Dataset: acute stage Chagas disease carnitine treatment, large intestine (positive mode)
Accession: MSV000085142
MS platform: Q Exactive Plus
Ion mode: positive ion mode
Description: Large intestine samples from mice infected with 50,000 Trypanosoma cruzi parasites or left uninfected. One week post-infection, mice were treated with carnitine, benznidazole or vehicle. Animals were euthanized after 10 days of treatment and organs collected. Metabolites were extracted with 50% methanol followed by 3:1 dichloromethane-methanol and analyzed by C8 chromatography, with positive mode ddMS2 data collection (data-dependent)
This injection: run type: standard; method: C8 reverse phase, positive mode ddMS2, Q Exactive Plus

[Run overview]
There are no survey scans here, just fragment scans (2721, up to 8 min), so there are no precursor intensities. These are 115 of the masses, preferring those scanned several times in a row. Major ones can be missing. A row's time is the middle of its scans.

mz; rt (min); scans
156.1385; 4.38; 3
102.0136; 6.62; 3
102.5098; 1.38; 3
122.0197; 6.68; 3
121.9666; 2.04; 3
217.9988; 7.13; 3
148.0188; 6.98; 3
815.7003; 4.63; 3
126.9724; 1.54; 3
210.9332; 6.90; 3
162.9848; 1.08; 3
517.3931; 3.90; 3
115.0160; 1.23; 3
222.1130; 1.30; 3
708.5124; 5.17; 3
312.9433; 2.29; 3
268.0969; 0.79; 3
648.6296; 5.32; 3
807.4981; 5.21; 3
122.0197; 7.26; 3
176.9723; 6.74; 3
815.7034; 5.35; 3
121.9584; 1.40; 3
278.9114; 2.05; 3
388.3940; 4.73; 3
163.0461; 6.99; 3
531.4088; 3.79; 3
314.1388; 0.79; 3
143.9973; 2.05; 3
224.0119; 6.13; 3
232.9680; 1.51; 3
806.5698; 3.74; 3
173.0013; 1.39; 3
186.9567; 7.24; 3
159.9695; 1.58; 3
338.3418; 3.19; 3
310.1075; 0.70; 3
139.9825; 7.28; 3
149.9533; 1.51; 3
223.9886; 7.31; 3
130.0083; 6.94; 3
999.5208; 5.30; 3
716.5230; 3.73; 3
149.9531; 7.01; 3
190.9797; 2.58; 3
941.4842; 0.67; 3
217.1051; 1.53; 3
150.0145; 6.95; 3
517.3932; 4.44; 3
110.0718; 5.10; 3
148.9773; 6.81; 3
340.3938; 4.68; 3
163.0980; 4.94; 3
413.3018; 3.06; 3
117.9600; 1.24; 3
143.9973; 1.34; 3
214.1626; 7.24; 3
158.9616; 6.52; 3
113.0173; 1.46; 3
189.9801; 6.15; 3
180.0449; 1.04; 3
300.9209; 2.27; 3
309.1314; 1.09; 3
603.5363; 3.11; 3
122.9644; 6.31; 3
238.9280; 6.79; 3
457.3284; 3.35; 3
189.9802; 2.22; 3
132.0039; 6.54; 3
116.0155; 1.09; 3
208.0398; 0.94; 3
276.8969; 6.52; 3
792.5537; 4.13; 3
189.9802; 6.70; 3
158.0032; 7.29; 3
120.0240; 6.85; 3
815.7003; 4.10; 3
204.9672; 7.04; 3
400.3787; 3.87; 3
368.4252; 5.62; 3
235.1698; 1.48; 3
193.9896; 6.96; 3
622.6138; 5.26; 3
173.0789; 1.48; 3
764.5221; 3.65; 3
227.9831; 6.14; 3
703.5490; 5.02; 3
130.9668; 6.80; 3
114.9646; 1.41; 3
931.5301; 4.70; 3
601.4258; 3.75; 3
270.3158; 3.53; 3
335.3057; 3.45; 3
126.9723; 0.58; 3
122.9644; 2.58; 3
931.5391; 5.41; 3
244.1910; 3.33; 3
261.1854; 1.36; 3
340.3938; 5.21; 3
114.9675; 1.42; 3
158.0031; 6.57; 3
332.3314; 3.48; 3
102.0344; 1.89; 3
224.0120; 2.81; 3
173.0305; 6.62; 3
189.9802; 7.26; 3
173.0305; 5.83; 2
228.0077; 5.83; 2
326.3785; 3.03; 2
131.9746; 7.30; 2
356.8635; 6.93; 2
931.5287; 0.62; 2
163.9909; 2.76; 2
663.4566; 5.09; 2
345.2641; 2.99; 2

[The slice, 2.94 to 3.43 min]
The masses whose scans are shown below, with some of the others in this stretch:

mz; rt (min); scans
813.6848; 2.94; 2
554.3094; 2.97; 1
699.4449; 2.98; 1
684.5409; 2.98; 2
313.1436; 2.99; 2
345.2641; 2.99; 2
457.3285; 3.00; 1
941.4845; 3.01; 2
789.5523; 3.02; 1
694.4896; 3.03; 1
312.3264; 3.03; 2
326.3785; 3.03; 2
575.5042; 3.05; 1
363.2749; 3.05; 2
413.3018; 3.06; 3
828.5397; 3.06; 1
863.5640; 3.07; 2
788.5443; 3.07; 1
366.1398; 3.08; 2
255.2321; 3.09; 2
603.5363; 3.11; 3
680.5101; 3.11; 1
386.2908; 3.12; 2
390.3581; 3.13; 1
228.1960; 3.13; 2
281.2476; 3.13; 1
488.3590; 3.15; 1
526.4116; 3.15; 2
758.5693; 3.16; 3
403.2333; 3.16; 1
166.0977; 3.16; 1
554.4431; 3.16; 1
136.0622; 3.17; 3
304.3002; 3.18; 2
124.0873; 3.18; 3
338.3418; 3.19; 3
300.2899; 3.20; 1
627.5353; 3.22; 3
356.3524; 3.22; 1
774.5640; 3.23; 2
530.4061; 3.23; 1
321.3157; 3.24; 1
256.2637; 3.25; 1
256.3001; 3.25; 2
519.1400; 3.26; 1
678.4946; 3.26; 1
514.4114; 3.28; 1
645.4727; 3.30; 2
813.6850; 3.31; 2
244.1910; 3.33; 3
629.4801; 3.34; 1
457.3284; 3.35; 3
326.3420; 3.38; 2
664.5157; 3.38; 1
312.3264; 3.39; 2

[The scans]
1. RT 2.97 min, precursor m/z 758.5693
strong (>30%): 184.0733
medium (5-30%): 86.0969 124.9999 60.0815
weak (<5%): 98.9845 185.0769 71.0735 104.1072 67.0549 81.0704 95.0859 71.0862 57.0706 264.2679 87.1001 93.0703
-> [M+H]+ of PC 34:2, C42H80NO8P (rule-based lipid annotation).
Assigned peaks: 60.0815: C3H10N+ | 86.0969: C5H12N+ | 124.9999: C2H6O4P+ | 184.0733: C5H15NO4P+

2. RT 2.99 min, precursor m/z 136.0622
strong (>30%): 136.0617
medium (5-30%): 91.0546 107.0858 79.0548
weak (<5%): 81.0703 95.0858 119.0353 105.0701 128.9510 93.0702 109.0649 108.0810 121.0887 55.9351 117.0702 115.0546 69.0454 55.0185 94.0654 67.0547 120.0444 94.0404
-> Best ion formula, uncertain: C5H6N5+.

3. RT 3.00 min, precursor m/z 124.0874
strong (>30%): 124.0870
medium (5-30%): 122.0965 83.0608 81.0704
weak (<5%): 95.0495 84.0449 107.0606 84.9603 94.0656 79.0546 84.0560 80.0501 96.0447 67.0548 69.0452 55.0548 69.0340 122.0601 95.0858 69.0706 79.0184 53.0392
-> Ion formula C6H10N3+; adduct and structure open.

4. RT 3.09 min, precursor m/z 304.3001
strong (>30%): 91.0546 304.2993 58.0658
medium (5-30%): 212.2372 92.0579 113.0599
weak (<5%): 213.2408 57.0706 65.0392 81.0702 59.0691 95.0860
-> Benzododecinium, CCCCCCCCCCCC[N+](C)(C)Cc1ccccc1 or a close isomer (C21H38N, [M]+). Confidence 0.95. Likely class: Benzene and substituted derivatives.
Assigned peaks: 58.0658: C3H8N+ | 91.0546: C7H7+ | 212.2372: C14H30N+ (loss of C7H8) | 304.2993: C21H38N+ (precursor)
Possible structures for C21H38N [M]+ (probability): 0.48 Benzododecinium, CCCCCCCCCCCC[N+](C)(C)Cc1ccccc1 | 0.52 not listed

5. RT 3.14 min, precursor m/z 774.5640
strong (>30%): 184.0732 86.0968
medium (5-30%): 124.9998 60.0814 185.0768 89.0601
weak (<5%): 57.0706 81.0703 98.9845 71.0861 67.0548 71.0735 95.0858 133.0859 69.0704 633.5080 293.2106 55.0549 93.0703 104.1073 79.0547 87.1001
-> Ion formula C42H81NO9P+; adduct and structure open. Confidence 0.95. Likely class: Glycerophospholipids.
Assigned peaks: 57.0706: C4H9+ | 60.0814: C3H10N+ | 81.0703: C6H9+ | 86.0968: C5H12N+ | 98.9845: H4O4P+ | 124.9998: C2H6O4P+ | 184.0732: C5H15NO4P+

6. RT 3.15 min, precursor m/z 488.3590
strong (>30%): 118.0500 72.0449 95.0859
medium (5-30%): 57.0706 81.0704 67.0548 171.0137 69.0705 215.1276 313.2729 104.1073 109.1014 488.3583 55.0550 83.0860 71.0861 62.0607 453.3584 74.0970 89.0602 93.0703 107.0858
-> Best ion formula, uncertain: C26H50NO7+. This scan alone may not settle the call. Confidence 0.76.
Assigned peaks: 55.0550: C4H7+ | 57.0706: C4H9+ | 67.0548: C5H7+ | 69.0705: C5H9+ | 71.0861: C5H11+ | 81.0704: C6H9+ | 83.0860: C6H11+ | 93.0703: C7H9+ | 95.0859: C7H11+ | 107.0858: C8H11+ | 109.1014: C8H13+ | 215.1276: C11H19O4+ | 488.3583: C26H50NO7+ (precursor)

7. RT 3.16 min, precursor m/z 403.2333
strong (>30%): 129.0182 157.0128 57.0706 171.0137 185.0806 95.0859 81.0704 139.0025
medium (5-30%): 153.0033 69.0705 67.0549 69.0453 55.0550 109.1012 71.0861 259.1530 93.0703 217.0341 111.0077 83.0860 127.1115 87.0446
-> Best ion formula, uncertain: C20H35O8+. Confidence 0.89.
Assigned peaks: 55.0550: C4H7+ | 57.0706: C4H9+ | 67.0549: C5H7+ | 69.0705: C5H9+ | 71.0861: C5H11+ | 81.0704: C6H9+ | 83.0860: C6H11+ | 87.0446: C4H7O2+ | 93.0703: C7H9+ | 95.0859: C7H11+ | 109.1012: C8H13+ | 111.0077: C5H3O3+ | 127.1115: C8H15O+ | 129.0182: C5H5O4+ | 157.0128: C6H5O5+ | 185.0806: C9H13O4+ | 217.0341: C8H9O7+

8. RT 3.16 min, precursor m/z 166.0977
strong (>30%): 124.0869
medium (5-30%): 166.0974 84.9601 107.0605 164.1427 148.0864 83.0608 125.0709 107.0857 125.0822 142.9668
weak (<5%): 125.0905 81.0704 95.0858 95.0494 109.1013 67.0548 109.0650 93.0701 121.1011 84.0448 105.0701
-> Ion C8H12N3O+, likely [M+H]+ of C8H11N3O; structure open. Confidence 0.92.
Assigned peaks: 81.0704: C6H9+ (loss of C2H3N3O) | 83.0608: C4H7N2+ (loss of C4H5NO) | 95.0494: C6H7O+ (loss of C2H5N3) | 95.0858: C7H11+ (loss of CHN3O) | 107.0605: C6H7N2+ (loss of C2H5NO) | 124.0869: C6H10N3+ (loss of C2H2O) | 125.0709: C6H9N2O+ (loss of C2H3N) | 148.0864: C8H10N3+ (loss of H2O) | 166.0974: C8H12N3O+ (precursor)

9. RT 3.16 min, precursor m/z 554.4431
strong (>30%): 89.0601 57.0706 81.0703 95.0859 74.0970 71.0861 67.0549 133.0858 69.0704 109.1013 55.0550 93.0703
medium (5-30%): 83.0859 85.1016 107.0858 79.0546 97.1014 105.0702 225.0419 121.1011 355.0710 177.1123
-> Low-mass fragments fit 121.1011 C9H13+, 109.1013 C8H13+, 107.0858 C8H11+, 105.0702 C8H9+, 97.1014 C7H13+, 95.0859 C7H11+, 93.0703 C7H9+, 89.0601 C4H9O2+, 85.1016 C6H13+, 83.0859 C6H11+, 81.0703 C6H9+, 79.0546 C6H7+, 74.0970 C4H12N+, 71.0861 C5H11+, 69.0704 C5H9+, 67.0549 C5H7+, 57.0706 C4H9+, 55.0550 C4H7+. Commonly read as 89.0601 (polyethylene glycol unit), though other structures fit.

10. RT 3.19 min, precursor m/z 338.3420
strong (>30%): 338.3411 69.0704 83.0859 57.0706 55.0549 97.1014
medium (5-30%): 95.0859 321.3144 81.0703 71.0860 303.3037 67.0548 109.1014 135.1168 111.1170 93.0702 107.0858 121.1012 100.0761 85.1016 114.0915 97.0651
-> FA 22:1 amide, C22H43NO, [M+H]+ (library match). Class: fatty acid amide.
Assigned peaks: 55.0549: C4H7+ | 57.0706: C4H9+ | 67.0548: C5H7+ | 69.0704: C5H9+ | 71.0860: C5H11+ | 81.0703: C6H9+ | 83.0859: C6H11+ | 85.1016: C6H13+ | 93.0702: C7H9+ | 95.0859: C7H11+ | 97.0651: C6H9O+ | 97.1014: C7H13+ | 100.0761: C5H10NO+ | 107.0858: C8H11+ | 109.1014: C8H13+ | 111.1170: C8H15+ | 114.0915: C6H12NO+ | 121.1012: C9H13+ | 135.1168: C10H15+ | 338.3411: C22H44NO+ (precursor)

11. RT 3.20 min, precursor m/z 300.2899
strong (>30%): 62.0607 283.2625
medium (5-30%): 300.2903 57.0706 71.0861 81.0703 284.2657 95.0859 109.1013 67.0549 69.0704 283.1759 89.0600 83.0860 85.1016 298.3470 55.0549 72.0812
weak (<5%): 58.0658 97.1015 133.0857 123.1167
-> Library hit: Palmitoylethanolamide; C18H37NO2; [M+H]+; CCCCCCCCCCCCCCCC(=O)NCCO. Shorthand NAE 16:0. The spectrum does not place double bonds or branches.
Assigned peaks: 57.0706: C4H9+ | 62.0607: C2H8NO+ | 69.0704: C5H9+ | 71.0861: C5H11+ | 81.0703: C6H9+ | 83.0860: C6H11+ | 85.1016: C6H13+ | 95.0859: C7H11+ | 97.1015: C7H13+ | 109.1013: C8H13+ | 123.1167: C9H15+ | 300.2903: C18H38NO2+ (precursor)

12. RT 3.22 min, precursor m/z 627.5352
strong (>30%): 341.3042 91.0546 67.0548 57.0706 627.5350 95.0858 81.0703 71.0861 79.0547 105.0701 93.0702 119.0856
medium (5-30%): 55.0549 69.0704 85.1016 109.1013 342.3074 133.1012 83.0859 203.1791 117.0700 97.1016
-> Best ion formula, uncertain: C41H71O4+. Confidence 0.51.
Assigned peaks: 55.0549: C4H7+ | 57.0706: C4H9+ | 67.0548: C5H7+ | 69.0704: C5H9+ | 71.0861: C5H11+ | 79.0547: C6H7+ | 81.0703: C6H9+ | 83.0859: C6H11+ | 85.1016: C6H13+ | 91.0546: C7H7+ | 93.0702: C7H9+ | 95.0858: C7H11+ | 97.1016: C7H13+ | 105.0701: C8H9+ | 109.1013: C8H13+ | 117.0700: C9H9+ | 119.0856: C9H11+ | 133.1012: C10H13+ | 203.1791: C15H23+ | 627.5350: C41H71O4+ (precursor)

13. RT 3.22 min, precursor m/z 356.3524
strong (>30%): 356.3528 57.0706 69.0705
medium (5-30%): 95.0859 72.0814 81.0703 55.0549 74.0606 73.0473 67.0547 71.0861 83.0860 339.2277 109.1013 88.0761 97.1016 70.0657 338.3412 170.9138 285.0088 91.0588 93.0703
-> Ion formula C22H46NO2+; adduct and structure open. Confidence 0.99.
Assigned peaks: 55.0549: C4H7+ | 57.0706: C4H9+ | 67.0547: C5H7+ | 69.0705: C5H9+ | 71.0861: C5H11+ | 81.0703: C6H9+ | 83.0860: C6H11+ | 93.0703: C7H9+ | 95.0859: C7H11+ | 97.1016: C7H13+ | 109.1013: C8H13+ | 338.3412: C22H44NO+ (loss of H2O) | 356.3528: C22H46NO2+ (precursor)

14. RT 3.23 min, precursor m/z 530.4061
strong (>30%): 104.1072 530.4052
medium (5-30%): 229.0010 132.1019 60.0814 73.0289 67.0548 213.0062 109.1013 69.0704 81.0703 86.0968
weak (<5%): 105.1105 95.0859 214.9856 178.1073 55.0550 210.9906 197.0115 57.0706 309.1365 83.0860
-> Ion formula C29H56NO7+; adduct and structure open. Confidence 0.99.
Assigned peaks: 60.0814: C3H10N+ | 67.0548: C5H7+ | 69.0704: C5H9+ | 73.0289: C3H5O2+ | 81.0703: C6H9+ | 86.0968: C5H12N+ | 95.0859: C7H11+ | 104.1072: C5H14NO+ | 109.1013: C8H13+ | 132.1019: C6H14NO2+ | 178.1073: C7H16NO4+ | 530.4052: C29H56NO7+ (precursor)
Possible structures for C29H55NO7 [M+H]+ (probability): 0.25 CCCCCCCCCC=CCCCCCCCC(=O)OCC(O)COC(OCC[N+](C)(C)C)C(=O)[O-] | 0.75 not listed

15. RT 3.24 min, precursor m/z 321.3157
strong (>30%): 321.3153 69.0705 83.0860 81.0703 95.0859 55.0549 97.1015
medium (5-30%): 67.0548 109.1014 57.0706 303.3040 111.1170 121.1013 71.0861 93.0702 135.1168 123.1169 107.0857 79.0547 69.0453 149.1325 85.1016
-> Elutes with scan 10, and the two masses fit one molecule, C22H43NO, as [M+H]+ there and [M+H-NH3]+ here. The ion is then C22H41O+.
Assigned peaks: 55.0549: C4H7+ | 57.0706: C4H9+ | 67.0548: C5H7+ | 69.0705: C5H9+ | 71.0861: C5H11+ | 79.0547: C6H7+ | 81.0703: C6H9+ | 83.0860: C6H11+ | 85.1016: C6H13+ | 93.0702: C7H9+ | 95.0859: C7H11+ | 97.1015: C7H13+ | 107.0857: C8H11+ | 109.1014: C8H13+ | 111.1170: C8H15+ | 121.1013: C9H13+ | 123.1169: C9H15+ | 135.1168: C10H15+ | 149.1325: C11H17+ | 321.3153: C22H41O+ (precursor)

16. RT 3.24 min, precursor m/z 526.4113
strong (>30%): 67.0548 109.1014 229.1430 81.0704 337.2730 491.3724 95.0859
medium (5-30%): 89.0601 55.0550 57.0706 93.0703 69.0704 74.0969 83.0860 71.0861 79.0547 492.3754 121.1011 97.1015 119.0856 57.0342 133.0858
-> Ion formula C30H56NO6+; adduct and structure open. Confidence 0.99.
Assigned peaks: 55.0550: C4H7+ | 57.0342: C3H5O+ | 57.0706: C4H9+ | 67.0548: C5H7+ | 69.0704: C5H9+ | 71.0861: C5H11+ | 79.0547: C6H7+ | 81.0704: C6H9+ | 83.0860: C6H11+ | 93.0703: C7H9+ | 95.0859: C7H11+ | 97.1015: C7H13+ | 109.1014: C8H13+ | 119.0856: C9H11+ | 121.1011: C9H13+ | 229.1430: C12H21O4+ | 491.3724: C30H51O5+ (loss of H2O + NH3)

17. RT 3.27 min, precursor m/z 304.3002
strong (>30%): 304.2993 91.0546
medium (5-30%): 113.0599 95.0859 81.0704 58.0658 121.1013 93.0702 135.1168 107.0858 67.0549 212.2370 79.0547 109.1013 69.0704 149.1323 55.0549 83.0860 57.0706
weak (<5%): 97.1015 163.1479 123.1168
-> [M]+ of C21H38N; probably Benzododecinium, CCCCCCCCCCCC[N+](C)(C)Cc1ccccc1 or a near isomer. Confidence 0.78.
Assigned peaks: 55.0549: C4H7+ | 57.0706: C4H9+ | 58.0658: C3H8N+ | 67.0549: C5H7+ | 69.0704: C5H9+ | 79.0547: C6H7+ | 81.0704: C6H9+ | 83.0860: C6H11+ | 91.0546: C7H7+ | 93.0702: C7H9+ | 95.0859: C7H11+ | 97.1015: C7H13+ | 107.0858: C8H11+ | 109.1013: C8H13+ | 121.1013: C9H13+ | 123.1168: C9H15+ | 135.1168: C10H15+ | 149.1323: C11H17+ | 163.1479: C12H19+ | 212.2370: C14H30N+ (loss of C7H8) | 304.2993: C21H38N+ (precursor)

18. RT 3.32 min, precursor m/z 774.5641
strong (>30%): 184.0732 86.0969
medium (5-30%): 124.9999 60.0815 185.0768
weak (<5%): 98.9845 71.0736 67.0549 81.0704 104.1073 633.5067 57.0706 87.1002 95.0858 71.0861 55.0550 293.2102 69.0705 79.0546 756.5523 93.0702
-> Ion formula C42H81NO9P+; adduct and structure open. Confidence 0.95. Likely class: Glycerophospholipids.
Assigned peaks: 60.0815: C3H10N+ | 86.0969: C5H12N+ | 124.9999: C2H6O4P+ | 184.0732: C5H15NO4P+

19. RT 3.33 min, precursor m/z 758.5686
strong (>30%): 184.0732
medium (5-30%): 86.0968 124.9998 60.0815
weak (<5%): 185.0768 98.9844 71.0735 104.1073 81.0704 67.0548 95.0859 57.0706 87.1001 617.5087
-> Level 3: PC 34:2 | C42H80NO8P | [M+H]+. Only the total of carbons and double bonds is known.
Assigned peaks: 60.0815: C3H10N+ | 86.0968: C5H12N+ | 124.9998: C2H6O4P+ | 184.0732: C5H15NO4P+

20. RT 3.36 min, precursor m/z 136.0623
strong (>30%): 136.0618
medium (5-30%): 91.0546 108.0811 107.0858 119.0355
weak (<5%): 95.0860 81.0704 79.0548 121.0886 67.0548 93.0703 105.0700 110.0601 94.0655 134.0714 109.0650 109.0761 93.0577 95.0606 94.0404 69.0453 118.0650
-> Ion formula C5H6N5+; adduct and structure open. This scan alone may not settle the call.

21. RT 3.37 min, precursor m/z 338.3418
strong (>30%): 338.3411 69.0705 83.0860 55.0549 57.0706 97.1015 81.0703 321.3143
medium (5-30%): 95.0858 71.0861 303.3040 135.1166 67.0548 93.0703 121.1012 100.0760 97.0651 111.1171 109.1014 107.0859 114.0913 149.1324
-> [M+H]+ of FA 22:1 amide, C22H43NO; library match, given at the level the spectrum supports.
Assigned peaks: 55.0549: C4H7+ | 57.0706: C4H9+ | 67.0548: C5H7+ | 69.0705: C5H9+ | 71.0861: C5H11+ | 81.0703: C6H9+ | 83.0860: C6H11+ | 93.0703: C7H9+ | 95.0858: C7H11+ | 97.0651: C6H9O+ | 97.1015: C7H13+ | 100.0760: C5H10NO+ | 107.0859: C8H11+ | 109.1014: C8H13+ | 111.1171: C8H15+ | 114.0913: C6H12NO+ | 121.1012: C9H13+ | 135.1166: C10H15+ | 149.1324: C11H17+ | 303.3040: C22H39+ (loss of H2O + NH3) | 338.3411: C22H44NO+ (precursor)

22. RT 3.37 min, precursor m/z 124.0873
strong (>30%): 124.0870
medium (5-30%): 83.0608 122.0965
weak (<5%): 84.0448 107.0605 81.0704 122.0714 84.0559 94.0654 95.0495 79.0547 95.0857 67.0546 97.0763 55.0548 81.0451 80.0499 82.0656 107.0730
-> Ion formula C6H10N3+; adduct and structure open.

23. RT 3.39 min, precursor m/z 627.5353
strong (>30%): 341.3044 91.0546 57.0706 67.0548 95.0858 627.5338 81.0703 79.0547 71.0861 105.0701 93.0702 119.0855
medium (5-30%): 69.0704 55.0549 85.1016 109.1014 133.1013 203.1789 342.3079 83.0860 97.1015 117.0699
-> Best ion formula, uncertain: C41H71O4+. Confidence 0.51.
Assigned peaks: 55.0549: C4H7+ | 57.0706: C4H9+ | 67.0548: C5H7+ | 69.0704: C5H9+ | 71.0861: C5H11+ | 79.0547: C6H7+ | 81.0703: C6H9+ | 83.0860: C6H11+ | 85.1016: C6H13+ | 91.0546: C7H7+ | 93.0702: C7H9+ | 95.0858: C7H11+ | 97.1015: C7H13+ | 105.0701: C8H9+ | 109.1014: C8H13+ | 117.0699: C9H9+ | 119.0855: C9H11+ | 133.1013: C10H13+ | 341.3044: C21H41O3+ | 627.5338: C41H71O4+ (precursor)

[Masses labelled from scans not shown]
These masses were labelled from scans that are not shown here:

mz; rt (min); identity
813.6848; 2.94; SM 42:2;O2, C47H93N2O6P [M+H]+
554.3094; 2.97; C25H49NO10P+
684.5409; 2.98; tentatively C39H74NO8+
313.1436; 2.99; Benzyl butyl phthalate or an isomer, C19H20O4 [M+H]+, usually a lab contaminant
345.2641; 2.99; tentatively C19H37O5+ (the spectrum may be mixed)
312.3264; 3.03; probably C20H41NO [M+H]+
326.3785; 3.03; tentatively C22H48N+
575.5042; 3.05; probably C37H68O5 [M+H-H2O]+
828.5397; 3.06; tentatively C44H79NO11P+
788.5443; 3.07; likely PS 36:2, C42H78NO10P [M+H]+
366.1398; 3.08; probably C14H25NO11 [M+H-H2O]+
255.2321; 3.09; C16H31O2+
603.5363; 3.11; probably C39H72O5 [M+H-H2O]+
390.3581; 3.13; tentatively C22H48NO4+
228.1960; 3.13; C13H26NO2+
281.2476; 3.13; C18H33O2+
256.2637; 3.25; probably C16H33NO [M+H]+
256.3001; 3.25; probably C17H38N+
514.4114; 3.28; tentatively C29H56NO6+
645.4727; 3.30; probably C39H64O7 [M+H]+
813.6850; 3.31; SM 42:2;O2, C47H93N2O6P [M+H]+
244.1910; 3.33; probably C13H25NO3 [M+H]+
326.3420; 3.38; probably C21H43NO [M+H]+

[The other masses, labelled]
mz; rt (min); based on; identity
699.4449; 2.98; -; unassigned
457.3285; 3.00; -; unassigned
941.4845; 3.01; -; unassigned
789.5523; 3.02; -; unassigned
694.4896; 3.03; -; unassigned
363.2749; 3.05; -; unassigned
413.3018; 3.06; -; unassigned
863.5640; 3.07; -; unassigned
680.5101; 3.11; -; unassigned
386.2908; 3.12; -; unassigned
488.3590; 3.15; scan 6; tentatively C26H50NO7+
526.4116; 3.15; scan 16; C30H56NO6+
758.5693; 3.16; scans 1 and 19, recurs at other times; PC 34:2, C42H80NO8P [M+H]+ (perhaps background, or a peak's tail)
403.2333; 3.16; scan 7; tentatively C20H35O8+
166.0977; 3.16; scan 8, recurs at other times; probably C8H11N3O [M+H]+ (perhaps background, or a peak's tail)
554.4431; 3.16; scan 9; unassigned
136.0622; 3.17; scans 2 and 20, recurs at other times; tentatively C5H6N5+ (perhaps background, or a peak's tail)
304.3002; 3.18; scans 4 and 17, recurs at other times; Benzododecinium or an isomer, C21H38N [M]+, usually a lab contaminant (perhaps background, or a peak's tail)
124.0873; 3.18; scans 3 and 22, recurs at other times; probably C6H10N3+ (perhaps background, or a peak's tail)
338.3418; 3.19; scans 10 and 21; putatively FA 22:1 amide, C22H43NO [M+H]+, usually a lab contaminant
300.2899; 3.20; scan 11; putatively Palmitoylethanolamide or an isomer, C18H37NO2 [M+H]+
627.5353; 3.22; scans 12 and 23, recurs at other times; tentatively C41H71O4+ (perhaps background, or a peak's tail)
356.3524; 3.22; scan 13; C22H46NO2+
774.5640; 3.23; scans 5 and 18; C42H81NO9P+
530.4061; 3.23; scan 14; C29H56NO7+
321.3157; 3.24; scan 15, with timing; probably [M+H-NH3]+ of the molecule that gives 338.3418 (putatively FA 22:1 amide), usually a lab contaminant
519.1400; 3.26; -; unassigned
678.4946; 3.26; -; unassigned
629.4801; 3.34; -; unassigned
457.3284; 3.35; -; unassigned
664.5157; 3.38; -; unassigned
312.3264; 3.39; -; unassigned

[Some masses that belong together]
- At 3.19 min, 2 masses probably come from one molecule, putatively FA 22:1 amide (C22H43NO), usually a lab contaminant: 338.3418 [M+H]+ and 321.3157 [M+H-NH3]+.